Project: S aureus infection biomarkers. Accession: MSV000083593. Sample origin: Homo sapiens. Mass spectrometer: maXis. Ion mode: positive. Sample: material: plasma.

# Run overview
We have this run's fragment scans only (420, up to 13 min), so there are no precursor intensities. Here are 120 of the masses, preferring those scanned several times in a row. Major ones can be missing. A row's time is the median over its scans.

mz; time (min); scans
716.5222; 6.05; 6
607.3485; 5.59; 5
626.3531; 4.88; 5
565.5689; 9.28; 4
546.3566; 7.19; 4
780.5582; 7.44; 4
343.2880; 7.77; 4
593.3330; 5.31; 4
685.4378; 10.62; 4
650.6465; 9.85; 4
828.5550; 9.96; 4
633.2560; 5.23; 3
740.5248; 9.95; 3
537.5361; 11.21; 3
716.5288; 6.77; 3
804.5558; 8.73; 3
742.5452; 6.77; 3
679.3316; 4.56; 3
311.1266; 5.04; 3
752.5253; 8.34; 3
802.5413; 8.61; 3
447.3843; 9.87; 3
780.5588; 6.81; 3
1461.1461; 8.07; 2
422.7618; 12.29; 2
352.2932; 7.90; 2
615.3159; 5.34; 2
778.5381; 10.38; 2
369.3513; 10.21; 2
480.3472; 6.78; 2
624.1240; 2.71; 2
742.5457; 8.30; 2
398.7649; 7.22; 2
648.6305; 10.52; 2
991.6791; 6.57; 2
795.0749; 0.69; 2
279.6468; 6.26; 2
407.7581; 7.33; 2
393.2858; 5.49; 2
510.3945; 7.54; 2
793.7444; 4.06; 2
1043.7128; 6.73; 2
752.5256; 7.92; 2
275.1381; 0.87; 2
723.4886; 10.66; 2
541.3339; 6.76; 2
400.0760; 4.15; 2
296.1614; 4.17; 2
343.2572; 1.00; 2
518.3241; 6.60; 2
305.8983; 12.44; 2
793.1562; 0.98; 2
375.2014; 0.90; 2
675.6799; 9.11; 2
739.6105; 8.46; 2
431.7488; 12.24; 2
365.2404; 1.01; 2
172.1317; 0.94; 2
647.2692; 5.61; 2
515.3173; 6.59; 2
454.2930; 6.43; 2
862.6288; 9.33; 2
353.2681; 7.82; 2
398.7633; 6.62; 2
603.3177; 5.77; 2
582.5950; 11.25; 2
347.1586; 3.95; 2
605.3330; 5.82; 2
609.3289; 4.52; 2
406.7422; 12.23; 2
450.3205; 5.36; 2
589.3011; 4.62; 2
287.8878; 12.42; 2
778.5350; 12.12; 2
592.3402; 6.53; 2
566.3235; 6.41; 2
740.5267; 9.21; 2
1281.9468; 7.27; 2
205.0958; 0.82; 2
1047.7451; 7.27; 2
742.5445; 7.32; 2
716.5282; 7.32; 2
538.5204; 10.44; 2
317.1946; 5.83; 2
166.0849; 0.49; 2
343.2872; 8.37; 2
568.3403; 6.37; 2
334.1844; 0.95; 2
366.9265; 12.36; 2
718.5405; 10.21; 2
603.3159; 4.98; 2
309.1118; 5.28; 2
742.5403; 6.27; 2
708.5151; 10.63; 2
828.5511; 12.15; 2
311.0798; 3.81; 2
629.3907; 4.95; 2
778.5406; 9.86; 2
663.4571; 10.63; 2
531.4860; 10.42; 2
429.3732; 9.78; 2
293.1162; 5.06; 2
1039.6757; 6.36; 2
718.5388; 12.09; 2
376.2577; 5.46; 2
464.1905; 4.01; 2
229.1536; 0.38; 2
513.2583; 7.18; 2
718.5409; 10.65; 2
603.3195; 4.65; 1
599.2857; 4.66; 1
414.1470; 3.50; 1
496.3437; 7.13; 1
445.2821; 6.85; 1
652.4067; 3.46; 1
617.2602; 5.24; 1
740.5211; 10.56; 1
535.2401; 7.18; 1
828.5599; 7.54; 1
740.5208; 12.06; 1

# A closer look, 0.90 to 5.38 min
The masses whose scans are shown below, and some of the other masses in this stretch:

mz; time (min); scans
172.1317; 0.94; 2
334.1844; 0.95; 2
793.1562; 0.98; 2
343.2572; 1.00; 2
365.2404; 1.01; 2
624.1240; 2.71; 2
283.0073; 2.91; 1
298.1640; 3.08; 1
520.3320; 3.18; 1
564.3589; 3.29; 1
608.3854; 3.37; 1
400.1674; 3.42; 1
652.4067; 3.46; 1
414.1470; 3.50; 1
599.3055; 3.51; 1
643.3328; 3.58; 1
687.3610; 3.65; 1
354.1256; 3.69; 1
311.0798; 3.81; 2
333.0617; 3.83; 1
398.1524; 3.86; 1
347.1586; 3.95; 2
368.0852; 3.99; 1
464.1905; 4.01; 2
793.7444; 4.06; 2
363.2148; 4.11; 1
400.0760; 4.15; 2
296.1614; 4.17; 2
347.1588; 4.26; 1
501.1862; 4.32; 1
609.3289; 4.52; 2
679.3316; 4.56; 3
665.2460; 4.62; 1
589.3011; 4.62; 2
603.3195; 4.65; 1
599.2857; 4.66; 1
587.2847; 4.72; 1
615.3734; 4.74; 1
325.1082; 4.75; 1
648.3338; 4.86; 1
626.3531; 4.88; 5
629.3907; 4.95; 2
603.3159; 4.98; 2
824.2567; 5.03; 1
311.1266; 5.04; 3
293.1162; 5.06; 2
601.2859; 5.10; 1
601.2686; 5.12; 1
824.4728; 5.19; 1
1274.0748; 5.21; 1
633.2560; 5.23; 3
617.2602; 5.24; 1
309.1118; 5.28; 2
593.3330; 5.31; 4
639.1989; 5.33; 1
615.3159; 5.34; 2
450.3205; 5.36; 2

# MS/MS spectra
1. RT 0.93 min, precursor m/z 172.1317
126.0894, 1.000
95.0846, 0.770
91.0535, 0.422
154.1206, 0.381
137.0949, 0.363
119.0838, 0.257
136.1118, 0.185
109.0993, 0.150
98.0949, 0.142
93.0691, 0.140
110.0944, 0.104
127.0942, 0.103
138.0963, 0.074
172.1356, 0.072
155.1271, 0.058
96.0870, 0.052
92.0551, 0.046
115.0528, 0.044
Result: Ion formula C9H18NO2+; adduct and structure open.
Assigned peaks:
154.1206 = C9H16NO+ (loss of H2O)
137.0949 = C9H13O+ (loss of H2O + NH3)
136.1118 = C9H14N+ (loss of 2 H2O)
126.0894 = C7H12NO+ (loss of C2H6O)
119.0838 = C9H11+ (loss of 2 H2O + NH3)
110.0944 = C7H12N+ (loss of C2H6O2)
109.0993 = C8H13+ (loss of CH5NO2)
98.0949 = C6H12N+ (loss of C3H6O2)
95.0846 = C7H11+ (loss of C2H7NO2)
93.0691 = C7H9+
91.0535 = C7H7+

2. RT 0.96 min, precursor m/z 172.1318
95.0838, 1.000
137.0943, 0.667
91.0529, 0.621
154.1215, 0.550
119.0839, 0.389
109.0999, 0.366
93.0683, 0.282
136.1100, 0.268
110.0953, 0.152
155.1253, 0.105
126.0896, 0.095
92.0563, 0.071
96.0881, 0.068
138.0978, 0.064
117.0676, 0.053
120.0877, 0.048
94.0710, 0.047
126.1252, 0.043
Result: Ion formula C9H18NO2+; adduct and structure open.
Assigned peaks:
154.1215 = C9H16NO+ (loss of H2O)
137.0943 = C9H13O+ (loss of H2O + NH3)
136.1100 = C9H14N+ (loss of 2 H2O)
126.1252 = C8H16N+ (loss of CH2O2)
126.0896 = C7H12NO+ (loss of C2H6O)
119.0839 = C9H11+ (loss of 2 H2O + NH3)
110.0953 = C7H12N+ (loss of C2H6O2)
109.0999 = C8H13+ (loss of CH5NO2)
95.0838 = C7H11+ (loss of C2H7NO2)
93.0683 = C7H9+
91.0529 = C7H7+

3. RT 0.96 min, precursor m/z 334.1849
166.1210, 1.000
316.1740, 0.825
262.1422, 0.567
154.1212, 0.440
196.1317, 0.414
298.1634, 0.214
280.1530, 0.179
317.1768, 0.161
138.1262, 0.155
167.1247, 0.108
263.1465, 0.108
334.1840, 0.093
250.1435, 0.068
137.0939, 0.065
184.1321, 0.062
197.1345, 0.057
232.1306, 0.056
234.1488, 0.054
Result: C15H28NO7+; most likely C15H27NO7 as [M+H]+. No structure assigned.
Assigned peaks:
334.1840 = C15H28NO7+ (precursor)
316.1740 = C15H26NO6+ (loss of H2O)
298.1634 = C15H24NO5+ (loss of 2 H2O)
280.1530 = C15H22NO4+ (loss of 3 H2O)
262.1422 = C15H20NO3+
250.1435 = C14H20NO3+
234.1488 = C14H20NO2+
232.1306 = C14H18NO2+
196.1317 = C11H18NO2+ (loss of C4H10O5)
184.1321 = C10H18NO2+ (loss of C5H10O5)
166.1210 = C10H16NO+ (loss of C5H12O6)
154.1212 = C9H16NO+ (loss of C6H12O6)
138.1262 = C9H16N+ (loss of C6H12O7)
137.0939 = C9H13O+ (loss of C6H15NO6)

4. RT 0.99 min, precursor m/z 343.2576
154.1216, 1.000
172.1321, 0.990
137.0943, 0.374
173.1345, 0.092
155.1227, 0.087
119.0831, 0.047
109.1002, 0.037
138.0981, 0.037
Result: Ion formula C18H35N2O4+; adduct and structure open. Class: Carboxylic acids and derivatives.
Assigned peaks:
172.1321 = C9H18NO2+ (loss of C9H17NO2)
154.1216 = C9H16NO+ (loss of C9H19NO3)
137.0943 = C9H13O+
119.0831 = C9H11+

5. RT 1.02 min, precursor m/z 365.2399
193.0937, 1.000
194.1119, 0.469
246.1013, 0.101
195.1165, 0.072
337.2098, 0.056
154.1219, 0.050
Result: Ion formula C18H34N2NaO4+; adduct and structure open. Another ion of the same compound would help confirm this.
Assigned peaks:
337.2098 = C16H30N2NaO4+ (loss of C2H4)
194.1119 = C9H17NNaO2+ (loss of C9H17NO2)
154.1219 = C9H16NO+

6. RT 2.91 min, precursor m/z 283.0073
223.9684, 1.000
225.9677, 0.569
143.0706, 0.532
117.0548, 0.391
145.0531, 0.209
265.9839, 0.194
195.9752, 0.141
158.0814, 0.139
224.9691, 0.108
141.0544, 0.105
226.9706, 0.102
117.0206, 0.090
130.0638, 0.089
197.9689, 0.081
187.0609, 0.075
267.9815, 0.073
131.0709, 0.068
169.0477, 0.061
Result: C11H12BrN2O2+; most likely C11H11BrN2O2 as [M+H]+. No structure assigned.
Assigned peaks:
223.9684 = C9H7BrNO+ (loss of C2H5NO)
195.9752 = C8H7BrN+ (loss of C3H5NO2)
130.0638 = C9H8N+ (loss of C2H4BrNO2)
Candidates for C11H11BrN2O2 [M+H]+, with the chance of each:
46% 5-Bromo-tryptophan, NC(Cc1c[nH]c2ccc(Br)cc12)C(=O)O
16% 2-amino-3-(6-bromo-1H-indol-3-yl)propanoic acid, NC(Cc1c[nH]c2cc(Br)ccc12)C(=O)O
38% none of these

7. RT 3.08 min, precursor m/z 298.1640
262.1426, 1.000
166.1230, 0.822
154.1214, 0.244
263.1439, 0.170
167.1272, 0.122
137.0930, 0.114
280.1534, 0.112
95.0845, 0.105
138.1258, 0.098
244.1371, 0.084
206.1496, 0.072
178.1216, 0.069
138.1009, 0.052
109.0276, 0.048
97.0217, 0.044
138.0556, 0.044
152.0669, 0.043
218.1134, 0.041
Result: Ion formula C15H24NO5+; adduct and structure open.
Assigned peaks:
280.1534 = C15H22NO4+ (loss of H2O)
262.1426 = C15H20NO3+ (loss of 2 H2O)
178.1216 = C11H16NO+ (loss of C4H8O4)
166.1230 = C10H16NO+ (loss of C5H8O4)
154.1214 = C9H16NO+ (loss of C6H8O4)
138.1258 = C9H16N+ (loss of C6H8O5)
138.0556 = C7H8NO2+ (loss of C8H16O3)
109.0276 = C6H5O2+ (loss of C9H19NO3)
95.0845 = C7H11+

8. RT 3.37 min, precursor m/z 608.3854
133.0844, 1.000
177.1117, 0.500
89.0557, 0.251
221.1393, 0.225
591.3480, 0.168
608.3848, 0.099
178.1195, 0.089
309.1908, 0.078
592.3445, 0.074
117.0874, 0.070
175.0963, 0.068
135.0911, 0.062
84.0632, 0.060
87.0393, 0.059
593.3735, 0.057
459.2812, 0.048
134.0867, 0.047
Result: Ion formula C26H58NO14+; adduct and structure open.
Assigned peaks:
608.3848 = C26H58NO14+ (precursor)
592.3445 = C25H54NO14+ (loss of CH4)
591.3480 = C26H55O14+ (loss of NH3)
459.2812 = C20H43O11+ (loss of C6H15NO3)
309.1908 = C14H29O7+
177.1117 = C8H17O4+
175.0963 = C8H15O4+
133.0844 = C6H13O3+

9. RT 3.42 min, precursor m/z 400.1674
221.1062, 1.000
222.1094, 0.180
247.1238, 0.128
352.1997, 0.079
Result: [M+H]+ of C21H25N3O3S: Quetiapine Sulfoxide, [O-][S+]1c2ccccc2N=C(N2CCN(CCOCCO)CC2)c2ccccc21.
Assigned peaks:
352.1997 = C21H26N3O2+ (loss of OS)
221.1062 = C15H13N2+ (loss of C6H13NO3S)
Candidates for C21H25N3O3S [M+H]+, with the chance of each:
92% Quetiapine Sulfoxide, [O-][S+]1c2ccccc2N=C(N2CCN(CCOCCO)CC2)c2ccccc21
8% none of these

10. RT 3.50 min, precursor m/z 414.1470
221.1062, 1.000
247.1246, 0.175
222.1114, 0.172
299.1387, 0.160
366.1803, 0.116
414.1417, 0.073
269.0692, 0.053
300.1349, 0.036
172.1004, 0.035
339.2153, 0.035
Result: C21H24N3O4S+; most likely C21H23N3O4S as [M+H]+. No structure assigned.
Assigned peaks:
414.1417 = C21H24N3O4S+ (precursor)
366.1803 = C21H24N3O3+ (loss of OS)
299.1387 = C17H19N2O3+ (loss of C4H5NOS)
247.1246 = C14H19N2S+ (loss of C7H5NO4)
221.1062 = C15H13N2+ (loss of C6H11NO4S)
Candidates for C21H23N3O4S [M+H]+, with the chance of each:
20% O=C(O)COCCN1CCN(C2=Nc3ccccc3S(=O)c3ccccc32)CC1 (in silico)
80% none of these

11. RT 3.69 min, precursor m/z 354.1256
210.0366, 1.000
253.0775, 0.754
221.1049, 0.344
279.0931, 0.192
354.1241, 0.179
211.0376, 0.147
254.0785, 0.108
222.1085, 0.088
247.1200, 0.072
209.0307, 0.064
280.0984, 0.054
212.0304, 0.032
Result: C19H20N3O2S+; most likely C19H19N3O2S as [M+H]+. No structure assigned. Class: Benzothiazepines.
Assigned peaks:
354.1241 = C19H20N3O2S+ (precursor)
279.0931 = C17H15N2S+ (loss of C2H5NO2)
247.1200 = C17H15N2+ (loss of C2H5NO2S)
221.1049 = C15H13N2+ (loss of C4H7NO2S)
210.0366 = C13H8NS+ (loss of C6H12N2O2)
Candidates for C19H19N3O2S [M+H]+, with the chance of each:
21% O=C(O)CN1CCN(C2=Nc3ccccc3Sc3ccccc32)CC1 (in silico)
79% none of these

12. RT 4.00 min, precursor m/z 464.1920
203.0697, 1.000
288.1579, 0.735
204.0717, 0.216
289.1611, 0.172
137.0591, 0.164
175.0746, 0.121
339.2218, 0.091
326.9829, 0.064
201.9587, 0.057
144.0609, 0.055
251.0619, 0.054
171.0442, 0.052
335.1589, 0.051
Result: C23H30NO9+; most likely C23H29NO9 as [M+H]+. No structure assigned.
Assigned peaks:
335.1589 = C22H23O3+
288.1579 = C17H22NO3+ (loss of C6H8O6)
203.0697 = C12H11O3+
175.0746 = C11H11O2+
171.0442 = C11H7O2+
137.0591 = C8H9O2+
Candidates for C23H29NO9 [M+H]+, with the chance of each:
21% COc1cc(C=CC=CC(=O)N2CCCCC2)ccc1OC1OC(C(=O)O)C(O)C(O)C1O (in silico)
3% COc1ccc(C=CC=CC(=O)N2CCCCC2)cc1OC1OC(C(=O)O)C(O)C(O)C1O (in silico)
76% none of these

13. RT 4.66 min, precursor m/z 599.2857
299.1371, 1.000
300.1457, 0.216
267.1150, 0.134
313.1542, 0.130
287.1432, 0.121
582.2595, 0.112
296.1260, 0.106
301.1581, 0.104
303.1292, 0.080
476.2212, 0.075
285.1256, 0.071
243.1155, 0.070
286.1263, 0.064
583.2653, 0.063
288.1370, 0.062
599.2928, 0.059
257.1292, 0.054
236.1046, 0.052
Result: C34H39N4O6+; most likely C34H38N4O6 as [M+H]+. No structure assigned.
Assigned peaks:
582.2595 = C34H36N3O6+ (loss of NH3)
476.2212 = C32H30NO3+ (loss of C2H9N3O3)
301.1581 = C22H21O+
299.1371 = C17H19N2O3+
296.1260 = C18H18NO3+
288.1370 = C20H18NO+
287.1432 = C21H19O+
286.1263 = C13H20NO6+
285.1256 = C21H17O+
267.1150 = C21H15+
243.1155 = C19H15+
236.1046 = C16H14NO+

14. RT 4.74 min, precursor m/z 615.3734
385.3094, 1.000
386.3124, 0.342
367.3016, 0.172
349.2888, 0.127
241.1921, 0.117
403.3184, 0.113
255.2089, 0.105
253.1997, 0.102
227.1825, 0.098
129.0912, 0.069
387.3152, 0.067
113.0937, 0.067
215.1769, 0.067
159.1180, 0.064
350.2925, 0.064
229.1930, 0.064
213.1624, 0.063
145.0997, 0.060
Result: C32H55O11+; most likely C32H54O11 as [M+H]+. No structure assigned.
Assigned peaks:
403.3184 = C26H43O3+
385.3094 = C26H41O2+
349.2888 = C19H41O5+
255.2089 = C19H27+
241.1921 = C18H25+
229.1930 = C17H25+
215.1769 = C16H23+
213.1624 = C16H21+
145.0997 = C11H13+
129.0912 = C7H13O2+
113.0937 = C7H13O+

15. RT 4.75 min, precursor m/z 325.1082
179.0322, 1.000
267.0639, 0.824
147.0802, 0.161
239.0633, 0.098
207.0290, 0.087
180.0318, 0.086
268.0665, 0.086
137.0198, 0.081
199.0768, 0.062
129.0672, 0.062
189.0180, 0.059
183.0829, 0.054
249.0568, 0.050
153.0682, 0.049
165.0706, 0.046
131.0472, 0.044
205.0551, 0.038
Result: C19H17O5+; most likely C19H16O5 as [M+H]+. No structure assigned.
Assigned peaks:
267.0639 = C16H11O4+ (loss of C3H6O)
207.0290 = C10H7O5+ (loss of C9H10)
179.0322 = C9H7O4+ (loss of C10H10O)
165.0706 = C13H9+ (loss of C6H8O5)
153.0682 = C12H9+ (loss of C7H8O5)
147.0802 = C10H11O+ (loss of C9H6O4)
131.0472 = C9H7O+ (loss of C10H10O4)
129.0672 = C10H9+ (loss of C9H8O5)
Candidates for C19H16O5 [M+H]+, with the chance of each:
46% 6-hydroxywarfarin, CC(=O)CC(c1ccccc1)c1c(O)c2cc(O)ccc2oc1=O
25% 7-Hydroxywarfarin, CC(=O)CC(c1ccccc1)c1c(O)c2ccc(O)cc2oc1=O
17% R-8-Hydroxywarfarin, CC(=O)CC(c1ccccc1)c1c(O)c2cccc(O)c2oc1=O
12% none of these

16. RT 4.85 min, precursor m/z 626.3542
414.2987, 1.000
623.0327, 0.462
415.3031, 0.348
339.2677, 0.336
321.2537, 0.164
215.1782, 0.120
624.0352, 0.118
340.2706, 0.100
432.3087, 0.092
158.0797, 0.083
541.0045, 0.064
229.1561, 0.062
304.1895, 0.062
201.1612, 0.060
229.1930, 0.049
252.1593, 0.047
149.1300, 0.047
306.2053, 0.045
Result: C32H52NO11+; most likely C32H51NO11 as [M+H]+. No structure assigned.
Assigned peaks:
432.3087 = C26H42NO4+ (loss of C6H10O7)
414.2987 = C26H40NO3+
339.2677 = C24H35O+
321.2537 = C24H33+
306.2053 = C18H28NO3+
304.1895 = C18H26NO3+
252.1593 = C14H22NO3+
229.1930 = C17H25+
229.1561 = C16H21O+
215.1782 = C16H23+
201.1612 = C15H21+
158.0797 = C7H12NO3+
149.1300 = C11H17+
Candidates for C32H51NO11 [M+H]+, with the chance of each:
23% Glycochenodeoxycholic acid 3-glucuronide, CC(CCC(=O)NCC(=O)O)C1CCC2C3C(O)CC4CC(OC5OC(C(=O)O)C(O)C(O)C5O)CCC4(C)C3CCC12C
13% CC(CCC(=O)NCC(=O)O)C1CCC2C3CCC4CC(OC5OC(C(=O)O)C(O)C(O)C5O)CCC4(C)C3CC(O)C12C (in silico)
64% none of these

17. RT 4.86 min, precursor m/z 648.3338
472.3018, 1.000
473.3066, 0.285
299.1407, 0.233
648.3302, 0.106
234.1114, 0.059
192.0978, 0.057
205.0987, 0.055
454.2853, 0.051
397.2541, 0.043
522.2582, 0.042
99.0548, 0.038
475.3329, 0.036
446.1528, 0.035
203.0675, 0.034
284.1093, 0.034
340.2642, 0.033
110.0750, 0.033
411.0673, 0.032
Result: Elutes with scan 16, and together they fit one molecule, C32H51NO11, as [M+H]+ there and [M+Na]+ here. That would make the ion C32H51NNaO11+.
Assigned peaks:
648.3302 = C32H51NNaO11+ (precursor)
454.2853 = C26H41NNaO4+ (loss of C6H10O7)
192.0978 = C9H15NNaO2+
Candidates for C32H51NO11 [M+Na]+, with the chance of each:
14% Glycochenodeoxycholic acid 3-glucuronide, CC(CCC(=O)NCC(=O)O)C1CCC2C3C(O)CC4CC(OC5OC(C(=O)O)C(O)C(O)C5O)CCC4(C)C3CCC12C
10% CC(CCC(=O)NCC(=O)O)C1CCC2C3CCC4CC(OC5OC(C(=O)O)C(O)C(O)C5O)CCC4(C)C3CC(O)C12C (in silico)
76% none of these

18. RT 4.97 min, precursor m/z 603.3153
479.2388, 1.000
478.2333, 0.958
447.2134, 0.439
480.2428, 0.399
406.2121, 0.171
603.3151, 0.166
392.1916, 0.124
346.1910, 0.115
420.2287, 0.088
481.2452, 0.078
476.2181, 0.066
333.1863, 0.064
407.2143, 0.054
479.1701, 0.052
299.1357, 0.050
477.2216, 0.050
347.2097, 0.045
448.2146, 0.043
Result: C34H43N4O6+; most likely C34H42N4O6 as [M+H]+. No structure assigned.
Assigned peaks:
603.3151 = C34H43N4O6+ (precursor)
479.2388 = C29H35O6+ (loss of C5H8N4)
477.2216 = C29H33O6+ (loss of C5H10N4)
447.2134 = C28H31O5+ (loss of C6H12N4O)
346.1910 = C22H24N3O+

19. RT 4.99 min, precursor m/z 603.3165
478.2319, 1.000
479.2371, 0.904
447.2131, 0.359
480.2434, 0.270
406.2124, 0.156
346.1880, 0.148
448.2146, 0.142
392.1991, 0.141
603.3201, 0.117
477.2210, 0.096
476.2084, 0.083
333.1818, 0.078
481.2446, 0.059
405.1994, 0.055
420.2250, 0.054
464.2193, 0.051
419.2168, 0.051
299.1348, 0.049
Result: C34H43N4O6+; most likely C34H42N4O6 as [M+H]+. No structure assigned. Class: Tetrapyrroles and derivatives.
Assigned peaks:
603.3201 = C34H43N4O6+ (precursor)
479.2371 = C29H35O6+ (loss of C5H8N4)
477.2210 = C29H33O6+ (loss of C5H10N4)
476.2084 = C28H30NO6+ (loss of C6H13N3)
447.2131 = C28H31O5+ (loss of C6H12N4O)
346.1880 = C22H24N3O+

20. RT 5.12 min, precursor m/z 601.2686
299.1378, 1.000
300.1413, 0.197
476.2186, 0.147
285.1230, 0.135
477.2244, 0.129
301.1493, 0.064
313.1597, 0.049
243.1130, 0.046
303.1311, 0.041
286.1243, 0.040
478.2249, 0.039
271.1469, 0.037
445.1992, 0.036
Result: C33H37N4O7+; most likely C33H36N4O7 as [M+H]+. No structure assigned. Class: Tetrapyrroles and derivatives.

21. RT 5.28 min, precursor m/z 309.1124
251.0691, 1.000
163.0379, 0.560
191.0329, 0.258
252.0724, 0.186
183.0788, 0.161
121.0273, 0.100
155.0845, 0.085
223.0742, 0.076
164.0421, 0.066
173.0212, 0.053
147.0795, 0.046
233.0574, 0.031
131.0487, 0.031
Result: C19H17O4+; most likely C19H16O4 as [M+H]+. No structure assigned.
Assigned peaks:
251.0691 = C16H11O3+ (loss of C3H6O)
223.0742 = C15H11O2+ (loss of C4H6O2)
191.0329 = C10H7O4+ (loss of C9H10)
183.0788 = C13H11O+ (loss of C6H6O3)
163.0379 = C9H7O3+ (loss of C10H10O)
155.0845 = C12H11+ (loss of C7H6O4)
147.0795 = C10H11O+ (loss of C9H6O3)
121.0273 = C7H5O2+ (loss of C12H12O2)

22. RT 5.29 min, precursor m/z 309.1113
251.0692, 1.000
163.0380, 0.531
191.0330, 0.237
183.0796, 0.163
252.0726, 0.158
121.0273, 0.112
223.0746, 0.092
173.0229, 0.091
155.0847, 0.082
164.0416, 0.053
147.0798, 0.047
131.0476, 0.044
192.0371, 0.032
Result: C19H17O4+; most likely C19H16O4 as [M+H]+. No structure assigned.
Assigned peaks:
251.0692 = C16H11O3+ (loss of C3H6O)
223.0746 = C15H11O2+ (loss of C4H6O2)
191.0330 = C10H7O4+ (loss of C9H10)
183.0796 = C13H11O+ (loss of C6H6O3)
163.0380 = C9H7O3+ (loss of C10H10O)
155.0847 = C12H11+ (loss of C7H6O4)
147.0798 = C10H11O+ (loss of C9H6O3)
131.0476 = C9H7O+ (loss of C10H10O3)
121.0273 = C7H5O2+ (loss of C12H12O2)

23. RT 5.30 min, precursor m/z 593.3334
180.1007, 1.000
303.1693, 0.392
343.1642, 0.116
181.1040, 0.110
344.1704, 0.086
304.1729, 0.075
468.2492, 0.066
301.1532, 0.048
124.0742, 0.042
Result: [M+H]+ of C33H44N4O6; best candidate, uncertain: Urobilinogen, CCC1=C(C)C(Cc2[nH]c(Cc3[nH]c(CC4NC(=O)C(C)=C4CC)c(C)c3CCC(=O)O)c(CCC(=O)O)c2C)NC1=O.
Assigned peaks:
301.1532 = C17H21N2O3+
180.1007 = C10H14NO2+
124.0742 = C7H10NO+
Candidates for C33H44N4O6 [M+H]+, with the chance of each:
65% Urobilinogen, CCC1=C(C)C(Cc2[nH]c(Cc3[nH]c(CC4NC(=O)C(C)=C4CC)c(C)c3CCC(=O)O)c(CCC(=O)O)c2C)NC1=O
6% CCC1=C(C)C(Cc2[nH]c(Cc3[nH]c(CC4NC(=O)C(CC)=C4C)c(C)c3CCC(=O)O)c(CCC(=O)O)c2C)NC1=O
29% none of these

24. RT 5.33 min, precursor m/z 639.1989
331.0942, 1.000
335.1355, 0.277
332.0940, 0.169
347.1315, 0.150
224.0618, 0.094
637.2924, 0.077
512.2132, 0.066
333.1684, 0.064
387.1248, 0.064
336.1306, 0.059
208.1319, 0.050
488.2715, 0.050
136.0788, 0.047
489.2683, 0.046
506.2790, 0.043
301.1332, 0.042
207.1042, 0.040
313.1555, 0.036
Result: Appears at about the same time as scan 21, and the two masses fit one molecule, C19H16O4, as [M+H]+ there and [2M+Na]+ here. That would make the ion C38H32NaO8+.
Assigned peaks:
387.1248 = C24H19O5+
335.1355 = C23H20NaO+

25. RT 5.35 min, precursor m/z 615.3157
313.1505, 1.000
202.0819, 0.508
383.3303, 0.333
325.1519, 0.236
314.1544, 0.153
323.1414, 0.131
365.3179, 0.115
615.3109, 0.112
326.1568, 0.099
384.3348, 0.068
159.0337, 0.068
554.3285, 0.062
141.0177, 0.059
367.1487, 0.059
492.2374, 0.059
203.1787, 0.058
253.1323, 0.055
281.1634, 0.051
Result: Appears at about the same time as scan 23, and the two masses fit one molecule, C33H44N4O6, as [M+H]+ there and [M+Na]+ here. That would make the ion C33H44N4NaO6+.
Assigned peaks:
615.3109 = C33H44N4NaO6+ (precursor)
203.1787 = C15H23+
Candidates for C33H44N4O6 [M+Na]+, with the chance of each:
52% Urobilinogen, CCC1=C(C)C(Cc2[nH]c(Cc3[nH]c(CC4NC(=O)C(C)=C4CC)c(C)c3CCC(=O)O)c(CCC(=O)O)c2C)NC1=O
11% CCC1=C(C)C(Cc2[nH]c(Cc3[nH]c(CC4NC(=O)C(CC)=C4C)c(C)c3CCC(=O)O)c(CCC(=O)O)c2C)NC1=O
37% none of these

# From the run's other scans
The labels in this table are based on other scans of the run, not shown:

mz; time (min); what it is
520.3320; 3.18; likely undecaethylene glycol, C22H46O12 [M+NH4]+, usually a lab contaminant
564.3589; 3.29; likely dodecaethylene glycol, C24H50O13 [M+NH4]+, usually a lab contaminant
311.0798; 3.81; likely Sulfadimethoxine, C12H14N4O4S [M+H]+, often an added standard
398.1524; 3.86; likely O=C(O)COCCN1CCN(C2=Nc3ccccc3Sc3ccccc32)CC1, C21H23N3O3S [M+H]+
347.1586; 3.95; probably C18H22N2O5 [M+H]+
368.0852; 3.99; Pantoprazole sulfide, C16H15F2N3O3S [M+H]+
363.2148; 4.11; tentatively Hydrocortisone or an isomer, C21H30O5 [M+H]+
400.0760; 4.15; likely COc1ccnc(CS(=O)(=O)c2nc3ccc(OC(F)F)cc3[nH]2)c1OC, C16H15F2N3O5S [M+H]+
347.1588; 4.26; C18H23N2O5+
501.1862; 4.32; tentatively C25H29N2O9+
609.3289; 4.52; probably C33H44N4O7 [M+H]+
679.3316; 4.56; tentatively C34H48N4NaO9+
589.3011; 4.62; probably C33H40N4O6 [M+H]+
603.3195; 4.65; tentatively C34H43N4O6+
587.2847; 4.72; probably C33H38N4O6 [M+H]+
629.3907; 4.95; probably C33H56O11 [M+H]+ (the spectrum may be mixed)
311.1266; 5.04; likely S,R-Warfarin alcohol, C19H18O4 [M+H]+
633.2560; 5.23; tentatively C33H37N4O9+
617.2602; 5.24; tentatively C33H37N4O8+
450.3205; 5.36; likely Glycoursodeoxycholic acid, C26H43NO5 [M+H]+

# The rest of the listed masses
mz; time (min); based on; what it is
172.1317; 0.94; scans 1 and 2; C9H18NO2+
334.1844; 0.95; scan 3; probably C15H27NO7 [M+H]+
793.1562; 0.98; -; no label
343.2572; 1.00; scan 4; C18H35N2O4+
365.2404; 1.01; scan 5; probably C18H34N2NaO4+
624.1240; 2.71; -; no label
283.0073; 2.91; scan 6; probably C11H11BrN2O2 [M+H]+
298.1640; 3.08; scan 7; C15H24NO5+
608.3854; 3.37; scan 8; C26H58NO14+
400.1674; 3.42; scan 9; Quetiapine Sulfoxide, C21H25N3O3S [M+H]+
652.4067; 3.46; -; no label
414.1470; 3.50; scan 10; probably C21H23N3O4S [M+H]+
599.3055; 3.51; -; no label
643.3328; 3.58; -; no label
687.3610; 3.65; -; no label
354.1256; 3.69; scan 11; probably C19H19N3O2S [M+H]+
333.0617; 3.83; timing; probably [M+Na]+ of the molecule that gives 311.0798 (likely Sulfadimethoxine), often an added standard
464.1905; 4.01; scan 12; probably C23H29NO9 [M+H]+
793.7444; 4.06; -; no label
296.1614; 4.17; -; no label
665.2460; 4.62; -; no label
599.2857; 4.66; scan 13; probably C34H38N4O6 [M+H]+
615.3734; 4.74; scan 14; probably C32H54O11 [M+H]+
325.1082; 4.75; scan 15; probably C19H16O5 [M+H]+
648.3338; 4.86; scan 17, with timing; probably [M+Na]+ of the molecule that gives 626.3531 (C32H51NO11)
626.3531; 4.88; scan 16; probably C32H51NO11 [M+H]+
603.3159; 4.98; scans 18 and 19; probably C34H42N4O6 [M+H]+
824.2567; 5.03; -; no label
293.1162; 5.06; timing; probably [M+H-H2O]+ of the molecule that gives 311.1266 (likely S,R-Warfarin alcohol)
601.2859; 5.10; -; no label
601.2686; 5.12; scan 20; probably C33H36N4O7 [M+H]+
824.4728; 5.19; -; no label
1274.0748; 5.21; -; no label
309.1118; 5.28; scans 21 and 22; probably C19H16O4 [M+H]+
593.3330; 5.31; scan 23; tentatively Urobilinogen, C33H44N4O6 [M+H]+
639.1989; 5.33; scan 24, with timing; probably [2M+Na]+ of the molecule that gives 309.1118 (C19H16O4)
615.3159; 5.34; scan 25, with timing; probably [M+Na]+ of the molecule that gives 593.3330 (tentatively Urobilinogen)

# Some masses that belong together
- At 3.81 min, 2 masses probably come from one molecule, likely Sulfadimethoxine (C12H14N4O4S), often an added standard: 311.0798 [M+H]+ and 333.0617 [M+Na]+.
- At 4.88 min, 2 masses probably come from one molecule, C32H51NO11: 626.3531 [M+H]+ and 648.3338 [M+Na]+.
- At 5.04 min, 2 masses probably come from one molecule, likely S,R-Warfarin alcohol (C19H18O4): 311.1266 [M+H]+ and 293.1162 [M+H-H2O]+.
- At 5.28 min, 2 masses probably come from one molecule, C19H16O4: 309.1118 [M+H]+ and 639.1989 [2M+Na]+.
- At 5.31 min, 2 masses probably come from one molecule, tentatively Urobilinogen (C33H44N4O6): 593.3330 [M+H]+ and 615.3159 [M+Na]+.